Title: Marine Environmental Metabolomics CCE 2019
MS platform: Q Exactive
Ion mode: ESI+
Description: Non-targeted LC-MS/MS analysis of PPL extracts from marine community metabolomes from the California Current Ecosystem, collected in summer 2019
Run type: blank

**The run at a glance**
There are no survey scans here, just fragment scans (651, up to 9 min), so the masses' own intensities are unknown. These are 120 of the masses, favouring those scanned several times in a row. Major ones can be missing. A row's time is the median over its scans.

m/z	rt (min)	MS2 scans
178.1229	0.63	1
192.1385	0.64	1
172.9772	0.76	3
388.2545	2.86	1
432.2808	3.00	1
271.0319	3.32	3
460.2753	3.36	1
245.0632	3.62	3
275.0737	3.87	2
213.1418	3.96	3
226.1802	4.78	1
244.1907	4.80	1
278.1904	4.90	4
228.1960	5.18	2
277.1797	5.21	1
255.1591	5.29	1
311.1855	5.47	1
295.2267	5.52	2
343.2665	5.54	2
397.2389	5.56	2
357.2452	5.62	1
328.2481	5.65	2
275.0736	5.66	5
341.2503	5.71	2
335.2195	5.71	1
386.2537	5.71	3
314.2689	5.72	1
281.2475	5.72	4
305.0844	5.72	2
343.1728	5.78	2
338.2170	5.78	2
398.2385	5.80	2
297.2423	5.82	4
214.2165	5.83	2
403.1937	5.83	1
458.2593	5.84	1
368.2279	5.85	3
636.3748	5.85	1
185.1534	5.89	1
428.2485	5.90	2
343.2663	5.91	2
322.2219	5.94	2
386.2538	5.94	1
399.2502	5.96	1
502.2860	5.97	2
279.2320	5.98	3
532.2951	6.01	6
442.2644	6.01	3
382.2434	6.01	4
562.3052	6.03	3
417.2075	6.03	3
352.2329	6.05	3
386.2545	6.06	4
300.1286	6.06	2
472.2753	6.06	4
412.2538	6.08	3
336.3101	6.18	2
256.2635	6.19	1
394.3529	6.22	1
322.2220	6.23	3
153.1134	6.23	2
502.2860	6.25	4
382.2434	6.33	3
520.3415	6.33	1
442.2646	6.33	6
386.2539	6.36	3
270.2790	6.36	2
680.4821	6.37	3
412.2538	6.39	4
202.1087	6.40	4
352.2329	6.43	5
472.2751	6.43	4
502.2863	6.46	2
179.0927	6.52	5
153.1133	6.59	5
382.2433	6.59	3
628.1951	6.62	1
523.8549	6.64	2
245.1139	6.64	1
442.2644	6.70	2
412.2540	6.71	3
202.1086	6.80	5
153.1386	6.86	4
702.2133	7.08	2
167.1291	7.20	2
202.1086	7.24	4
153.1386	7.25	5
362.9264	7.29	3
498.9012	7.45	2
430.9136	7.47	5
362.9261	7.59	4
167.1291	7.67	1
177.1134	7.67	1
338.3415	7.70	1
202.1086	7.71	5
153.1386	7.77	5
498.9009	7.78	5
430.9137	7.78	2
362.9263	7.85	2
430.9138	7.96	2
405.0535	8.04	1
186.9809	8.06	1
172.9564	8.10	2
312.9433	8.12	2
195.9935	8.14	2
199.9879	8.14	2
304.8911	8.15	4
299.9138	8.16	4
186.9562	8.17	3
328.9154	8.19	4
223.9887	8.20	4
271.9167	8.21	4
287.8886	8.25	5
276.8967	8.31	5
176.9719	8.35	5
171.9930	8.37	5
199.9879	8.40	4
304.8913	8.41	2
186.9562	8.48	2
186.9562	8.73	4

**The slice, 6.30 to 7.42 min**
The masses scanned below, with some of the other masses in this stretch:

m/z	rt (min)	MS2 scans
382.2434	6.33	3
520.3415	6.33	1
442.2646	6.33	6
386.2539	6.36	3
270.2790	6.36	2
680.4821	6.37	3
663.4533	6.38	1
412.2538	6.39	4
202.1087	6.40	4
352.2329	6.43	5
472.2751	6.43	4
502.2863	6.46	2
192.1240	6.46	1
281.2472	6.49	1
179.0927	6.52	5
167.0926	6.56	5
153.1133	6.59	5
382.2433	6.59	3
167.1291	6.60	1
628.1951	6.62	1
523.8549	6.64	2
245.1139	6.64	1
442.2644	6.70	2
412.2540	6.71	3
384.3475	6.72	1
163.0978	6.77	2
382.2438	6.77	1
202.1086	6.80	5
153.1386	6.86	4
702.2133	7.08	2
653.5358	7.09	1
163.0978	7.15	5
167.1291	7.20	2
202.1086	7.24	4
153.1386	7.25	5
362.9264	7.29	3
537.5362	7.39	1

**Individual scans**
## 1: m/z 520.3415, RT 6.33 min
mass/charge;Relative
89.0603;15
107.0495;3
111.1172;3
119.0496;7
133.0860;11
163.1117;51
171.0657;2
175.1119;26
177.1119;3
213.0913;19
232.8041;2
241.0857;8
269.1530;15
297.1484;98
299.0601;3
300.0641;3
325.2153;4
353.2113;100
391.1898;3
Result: C33H46NO4+; most likely C33H42O4 as [M+NH4]+. No structure assigned. Estimated probability 0.95.
Peak assignments:
- 119.0496 = C8H7O+
- 163.1117 = C11H15O+
- 175.1119 = C12H15O+
- 213.0913 = C14H13O2+
- 241.0857 = C15H13O3+
- 297.1484 = C19H21O3+
- 353.2113 = C23H29O3+ (C10H17NO lost)

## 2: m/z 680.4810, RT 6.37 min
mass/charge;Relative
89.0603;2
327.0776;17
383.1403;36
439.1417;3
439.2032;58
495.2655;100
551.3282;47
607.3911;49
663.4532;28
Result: [M+NH4]+ of C42H63O4P, probably Tris(2,4-di-tert-butylphenyl)phosphate, CC(C)(C)c1ccc(OP(=O)(Oc2ccc(C(C)(C)C)cc2C(C)(C)C)Oc2ccc(C(C)(C)C)cc2C(C)(C)C)c(C(C)(C)C)c1. Estimated probability 0.84. Likely class: Organic phosphoric acids and derivatives.
Structure candidates for C42H63O4P [M+NH4]+, most likely first:
- Tris(2,4-di-tert-butylphenyl)phosphate, CC(C)(C)c1ccc(OP(=O)(Oc2ccc(C(C)(C)C)cc2C(C)(C)C)Oc2ccc(C(C)(C)C)cc2C(C)(C)C)c(C(C)(C)C)c1 (84%)
- not listed (16%)
Peak assignments:
- 439.2032 = C26H32O4P+
- 495.2655 = C30H40O4P+ (C12H27N lost)
- 551.3282 = C34H48O4P+ (C8H19N lost)
- 607.3911 = C38H56O4P+ (C4H11N lost)
- 663.4532 = C42H64O4P+ (NH3 lost)

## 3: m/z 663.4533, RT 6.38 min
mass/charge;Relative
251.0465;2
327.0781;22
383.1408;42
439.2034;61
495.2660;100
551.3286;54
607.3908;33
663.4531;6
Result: Appears at about the same time as scan 2, and together they fit one molecule, C42H63O4P, as [M+NH4]+ there and [M+H]+ here. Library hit: Tris(2,4-di-tert-butylphenyl)phosphate; C42H63O4P; [M+H]+; CC(C)(C)c1ccc(OP(=O)(Oc2ccc(C(C)(C)C)cc2C(C)(C)C)Oc2ccc(C(C)(C)C)cc2C(C)(C)C)c(C(C)(C)C)c1. Belongs to Organic phosphoric acids and derivatives.
Peak assignments:
- 383.1408 = C22H24O4P+
- 439.2034 = C26H32O4P+
- 495.2660 = C30H40O4P+ (C12H24 lost)
- 551.3286 = C34H48O4P+ (C8H16 lost)
- 607.3908 = C38H56O4P+ (C4H8 lost)
- 663.4531 = C42H64O4P+ (precursor)

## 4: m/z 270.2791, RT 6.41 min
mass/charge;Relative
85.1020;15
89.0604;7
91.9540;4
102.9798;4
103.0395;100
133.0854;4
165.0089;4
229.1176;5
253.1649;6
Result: Ion formula probably C17H36NO+. This spectrum alone may not be enough to confirm it. Some main peaks are unassigned, so the spectrum may be mixed.

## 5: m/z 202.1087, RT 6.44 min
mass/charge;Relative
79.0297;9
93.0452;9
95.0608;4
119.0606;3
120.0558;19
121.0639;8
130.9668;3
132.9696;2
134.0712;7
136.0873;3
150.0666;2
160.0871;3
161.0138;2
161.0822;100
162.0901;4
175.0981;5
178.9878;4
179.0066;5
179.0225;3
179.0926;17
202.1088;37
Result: The ion is C10H12N5+. Estimated probability 0.99.
Peak assignments:
- 79.0297 = C4H3N2+ (C6H9N3 lost)
- 93.0452 = C5H5N2+ (C5H7N3 lost)
- 120.0558 = C6H6N3+ (C4H6N2 lost)
- 134.0712 = C7H8N3+ (C3H4N2 lost)
- 161.0822 = C8H9N4+ (C2H3N lost)
- 175.0981 = C9H11N4+ (HCN lost)
- 202.1088 = C10H12N5+ (precursor)

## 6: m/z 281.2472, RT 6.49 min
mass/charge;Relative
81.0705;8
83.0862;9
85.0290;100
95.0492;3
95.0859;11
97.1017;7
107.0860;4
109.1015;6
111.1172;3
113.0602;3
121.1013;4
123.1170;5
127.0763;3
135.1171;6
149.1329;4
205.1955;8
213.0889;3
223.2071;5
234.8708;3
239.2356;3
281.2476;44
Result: C18H33O2+; most likely C18H32O2 as [M+H]+. No structure assigned. Estimated probability 0.83.
Structure candidates for C18H32O2 [M+H]+, most likely first:
- CCCCCCCCCCCCC1CC(=O)C=C(C)O1 (in silico) (14%)
- 5,5-dihexylcyclohexane-1,3-dione, CCCCCCC1(CCCCCC)CC(=O)CC(=O)C1 (4%)
- not listed (82%)
Peak assignments:
- 81.0705 = C6H9+
- 83.0862 = C6H11+ (C12H22O2 lost)
- 85.0290 = C4H5O2+ (C14H28 lost)
- 95.0859 = C7H11+ (C11H22O2 lost)
- 97.1017 = C7H13+ (C11H20O2 lost)
- 109.1015 = C8H13+ (C10H20O2 lost)
- 123.1170 = C9H15+ (C9H18O2 lost)
- 135.1171 = C10H15+ (C8H18O2 lost)
- 205.1955 = C15H25+ (C3H8O2 lost)
- 223.2071 = C15H27O+ (C3H6O lost)
- 281.2476 = C18H33O2+ (precursor)

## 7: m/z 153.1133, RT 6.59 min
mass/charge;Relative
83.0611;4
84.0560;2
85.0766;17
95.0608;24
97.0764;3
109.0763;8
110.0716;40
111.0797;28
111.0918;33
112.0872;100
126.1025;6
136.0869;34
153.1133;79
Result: The ion is C7H13N4+. Estimated probability 1.00.
Peak assignments:
- 83.0611 = C4H7N2+ (C3H6N2 lost)
- 85.0766 = C4H9N2+ (C3H4N2 lost)
- 95.0608 = C5H7N2+ (C2H6N2 lost)
- 109.0763 = C6H9N2+ (CH4N2 lost)
- 110.0716 = C5H8N3+ (C2H5N lost)
- 111.0918 = C6H11N2+ (CH2N2 lost)
- 112.0872 = C5H10N3+ (C2H3N lost)
- 126.1025 = C6H12N3+ (HCN lost)
- 136.0869 = C7H10N3+ (NH3 lost)
- 153.1133 = C7H13N4+ (precursor)

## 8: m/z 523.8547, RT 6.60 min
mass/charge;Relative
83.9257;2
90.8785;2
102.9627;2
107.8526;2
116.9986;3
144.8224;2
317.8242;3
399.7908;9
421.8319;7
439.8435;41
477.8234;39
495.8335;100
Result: Likely inorganic or metal-containing ion. Estimated probability 0.80.

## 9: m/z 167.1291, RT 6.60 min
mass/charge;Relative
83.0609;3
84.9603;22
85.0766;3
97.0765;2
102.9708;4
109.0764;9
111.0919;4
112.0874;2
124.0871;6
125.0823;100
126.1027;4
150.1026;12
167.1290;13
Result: The ion is C8H15N4+. Estimated probability 1.00.
Peak assignments:
- 109.0764 = C6H9N2+ (C2H6N2 lost)
- 111.0919 = C6H11N2+ (C2H4N2 lost)
- 124.0871 = C6H10N3+ (C2H5N lost)
- 125.0823 = C5H9N4+ (C3H6 lost)
- 126.1027 = C6H12N3+ (C2H3N lost)
- 150.1026 = C8H12N3+ (NH3 lost)
- 167.1290 = C8H15N4+ (precursor)

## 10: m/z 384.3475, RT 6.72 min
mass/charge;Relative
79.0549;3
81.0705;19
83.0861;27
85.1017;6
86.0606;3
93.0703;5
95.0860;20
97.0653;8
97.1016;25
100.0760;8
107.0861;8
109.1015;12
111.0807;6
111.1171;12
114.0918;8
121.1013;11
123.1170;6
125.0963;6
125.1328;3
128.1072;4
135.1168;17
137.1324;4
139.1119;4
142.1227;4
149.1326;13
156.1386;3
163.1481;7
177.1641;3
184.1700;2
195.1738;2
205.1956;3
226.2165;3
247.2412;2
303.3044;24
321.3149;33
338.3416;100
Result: C23H46NO3+; most likely C23H45NO3 as [M+H]+. No structure assigned. Estimated probability 0.98.
Structure candidates for C23H45NO3 [M+H]+, most likely first:
- 23-amino-23-oxotricosanoic acid, NC(=O)CCCCCCCCCCCCCCCCCCCCCC(=O)O (14%)
- not listed (86%)
Peak assignments:
- 81.0705 = C6H9+
- 83.0861 = C6H11+
- 85.1017 = C6H13+
- 93.0703 = C7H9+
- 95.0860 = C7H11+
- 97.0653 = C6H9O+
- 97.1016 = C7H13+
- 100.0760 = C5H10NO+
- 107.0861 = C8H11+
- 109.1015 = C8H13+
- 111.0807 = C7H11O+
- 111.1171 = C8H15+
- 114.0918 = C6H12NO+
- 121.1013 = C9H13+
- 123.1170 = C9H15+
- 125.0963 = C8H13O+
- 128.1072 = C7H14NO+
- 135.1168 = C10H15+
- 139.1119 = C9H15O+
- 149.1326 = C11H17+
- 163.1481 = C12H19+
- 303.3044 = C22H39+
- 321.3149 = C22H41O+ (CH5NO2 lost)
- 338.3416 = C22H44NO+ (CH2O2 lost)

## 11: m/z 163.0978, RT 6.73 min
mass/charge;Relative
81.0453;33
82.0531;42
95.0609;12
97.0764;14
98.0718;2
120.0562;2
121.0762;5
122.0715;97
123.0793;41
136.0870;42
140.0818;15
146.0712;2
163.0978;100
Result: The ion is C8H11N4+. Estimated probability 1.00.
Peak assignments:
- 81.0453 = C4H5N2+ (C4H6N2 lost)
- 95.0609 = C5H7N2+ (C3H4N2 lost)
- 97.0764 = C5H9N2+ (C3H2N2 lost)
- 121.0762 = C7H9N2+ (CH2N2 lost)
- 122.0715 = C6H8N3+ (C2H3N lost)
- 123.0793 = C6H9N3+•
- 136.0870 = C7H10N3+ (HCN lost)
- 163.0978 = C8H11N4+ (precursor)

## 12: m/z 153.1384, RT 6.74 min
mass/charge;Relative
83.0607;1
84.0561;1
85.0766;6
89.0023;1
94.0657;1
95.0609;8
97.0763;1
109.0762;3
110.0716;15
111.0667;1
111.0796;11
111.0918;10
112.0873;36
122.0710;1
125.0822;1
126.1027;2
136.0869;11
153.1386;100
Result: Ion formula probably C9H17N2+. This spectrum alone may not be enough to confirm it.

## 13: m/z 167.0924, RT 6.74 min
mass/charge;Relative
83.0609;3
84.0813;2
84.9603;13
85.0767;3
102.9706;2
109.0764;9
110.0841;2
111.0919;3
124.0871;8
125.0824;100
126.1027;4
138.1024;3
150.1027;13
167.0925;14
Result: C7H11N4O+; most likely C7H10N4O as [M+H]+. No structure assigned. Estimated probability 0.93. Likely class: Organonitrogen compounds.
Structure candidates for C7H10N4O [M+H]+, most likely first:
- CC(=O)Nc1nc(C)nc(C)n1 (in silico) (6%)
- CC(=O)Nc1nnc(C)c(C)n1 (in silico) (5%)
- N-[6-(methylamino)pyrimidin-4-yl]acetamide, CNc1cc(NC(C)=O)ncn1 (4%)
- not listed (85%)
Peak assignments:
- 109.0764 = C6H9N2+ (CH2N2O lost)
- 124.0871 = C6H10N3+ (HNCO lost)
- 125.0824 = C5H9N4+ (C2H2O lost)
- 167.0925 = C7H11N4O+ (precursor)

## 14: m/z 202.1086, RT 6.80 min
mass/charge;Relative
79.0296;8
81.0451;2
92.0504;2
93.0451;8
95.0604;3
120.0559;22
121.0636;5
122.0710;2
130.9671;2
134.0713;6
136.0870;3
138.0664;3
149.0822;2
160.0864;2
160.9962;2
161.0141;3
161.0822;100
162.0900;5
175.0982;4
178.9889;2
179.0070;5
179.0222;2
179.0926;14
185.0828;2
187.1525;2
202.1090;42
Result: The ion is C10H12N5+. Estimated probability 0.99.
Peak assignments:
- 79.0296 = C4H3N2+ (C6H9N3 lost)
- 93.0451 = C5H5N2+ (C5H7N3 lost)
- 120.0559 = C6H6N3+ (C4H6N2 lost)
- 134.0713 = C7H8N3+ (C3H4N2 lost)
- 161.0822 = C8H9N4+ (C2H3N lost)
- 202.1090 = C10H12N5+ (precursor)

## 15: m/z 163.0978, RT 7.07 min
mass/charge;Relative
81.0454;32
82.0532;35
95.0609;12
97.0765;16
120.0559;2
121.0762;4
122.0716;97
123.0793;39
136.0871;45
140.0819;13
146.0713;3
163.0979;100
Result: The ion is C8H11N4+. Estimated probability 1.00.
Peak assignments:
- 81.0454 = C4H5N2+ (C4H6N2 lost)
- 95.0609 = C5H7N2+ (C3H4N2 lost)
- 97.0765 = C5H9N2+ (C3H2N2 lost)
- 121.0762 = C7H9N2+ (CH2N2 lost)
- 122.0716 = C6H8N3+ (C2H3N lost)
- 123.0793 = C6H9N3+•
- 136.0871 = C7H10N3+ (HCN lost)
- 163.0979 = C8H11N4+ (precursor)

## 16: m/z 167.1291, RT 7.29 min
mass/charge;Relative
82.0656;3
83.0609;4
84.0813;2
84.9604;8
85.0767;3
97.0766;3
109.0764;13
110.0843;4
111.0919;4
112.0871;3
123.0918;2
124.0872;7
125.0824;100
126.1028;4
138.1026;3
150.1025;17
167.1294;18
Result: The ion is C8H15N4+. Estimated probability 1.00.
Peak assignments:
- 109.0764 = C6H9N2+ (C2H6N2 lost)
- 124.0872 = C6H10N3+ (C2H5N lost)
- 125.0824 = C5H9N4+ (C3H6 lost)
- 126.1028 = C6H12N3+ (C2H3N lost)
- 150.1025 = C8H12N3+ (NH3 lost)
- 167.1294 = C8H15N4+ (precursor)

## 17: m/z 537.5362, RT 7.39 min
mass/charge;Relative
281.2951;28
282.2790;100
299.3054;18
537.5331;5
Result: [M+H]+ of C34H68N2O2; probably N-[2-(hexadecanoylamino)ethyl]hexadecanamide, CCCCCCCCCCCCCCCC(=O)NCCNC(=O)CCCCCCCCCCCCCCC or a near isomer. Estimated probability 0.73. Likely class: Fatty Acyls.
Peak assignments:
- 281.2951 = C18H37N2+
- 282.2790 = C18H36NO+
- 299.3054 = C18H39N2O+
- 537.5331 = C34H69N2O2+ (precursor)

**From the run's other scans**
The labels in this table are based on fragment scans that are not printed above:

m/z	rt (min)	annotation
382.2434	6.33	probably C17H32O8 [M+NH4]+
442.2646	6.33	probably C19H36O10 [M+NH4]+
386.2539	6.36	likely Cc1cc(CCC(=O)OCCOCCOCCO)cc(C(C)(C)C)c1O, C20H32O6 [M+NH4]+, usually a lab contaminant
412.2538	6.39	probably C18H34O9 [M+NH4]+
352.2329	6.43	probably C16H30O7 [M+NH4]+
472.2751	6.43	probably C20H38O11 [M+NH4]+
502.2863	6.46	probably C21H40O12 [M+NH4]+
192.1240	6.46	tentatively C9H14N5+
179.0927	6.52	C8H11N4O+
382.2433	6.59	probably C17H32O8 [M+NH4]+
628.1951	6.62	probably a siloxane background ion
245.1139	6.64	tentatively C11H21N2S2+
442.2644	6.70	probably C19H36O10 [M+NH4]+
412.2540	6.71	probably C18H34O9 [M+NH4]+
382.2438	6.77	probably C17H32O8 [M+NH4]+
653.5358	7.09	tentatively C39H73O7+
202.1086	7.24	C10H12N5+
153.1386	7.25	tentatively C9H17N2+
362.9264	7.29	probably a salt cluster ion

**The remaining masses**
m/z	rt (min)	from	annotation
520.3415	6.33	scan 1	probably C33H42O4 [M+NH4]+
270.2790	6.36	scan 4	tentatively C17H36NO+ (the spectrum may be mixed)
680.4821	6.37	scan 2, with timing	probably [M+NH4]+ of the molecule that gives 663.4533 (putatively Tris(2,4-di-tert-butylphenyl)phosphate), usually a lab contaminant
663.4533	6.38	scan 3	putatively Tris(2,4-di-tert-butylphenyl)phosphate, C42H63O4P [M+H]+, usually a lab contaminant
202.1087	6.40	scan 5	C10H12N5+
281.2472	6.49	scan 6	probably C18H32O2 [M+H]+
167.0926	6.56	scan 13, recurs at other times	probably C7H10N4O [M+H]+ (perhaps background, or a peak's tail)
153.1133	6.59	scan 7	C7H13N4+
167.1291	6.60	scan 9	C8H15N4+
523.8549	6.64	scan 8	probably an inorganic or metal-containing ion
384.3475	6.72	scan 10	probably C23H45NO3 [M+H]+
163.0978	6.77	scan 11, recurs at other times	C8H11N4+ (perhaps background, or a peak's tail)
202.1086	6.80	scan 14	C10H12N5+
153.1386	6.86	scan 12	tentatively C9H17N2+
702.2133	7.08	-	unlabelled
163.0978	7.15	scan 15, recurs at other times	C8H11N4+ (perhaps background, or a peak's tail)
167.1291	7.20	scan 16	C8H15N4+
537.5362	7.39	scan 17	likely N-[2-(hexadecanoylamino)ethyl]hexadecanamide or an isomer, C34H68N2O2 [M+H]+, usually a lab contaminant

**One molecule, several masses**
- At 6.38 min, 2 masses probably come from one molecule, putatively Tris(2,4-di-tert-butylphenyl)phosphate (C42H63O4P), usually a lab contaminant: 663.4533 [M+H]+ and 680.4821 [M+NH4]+.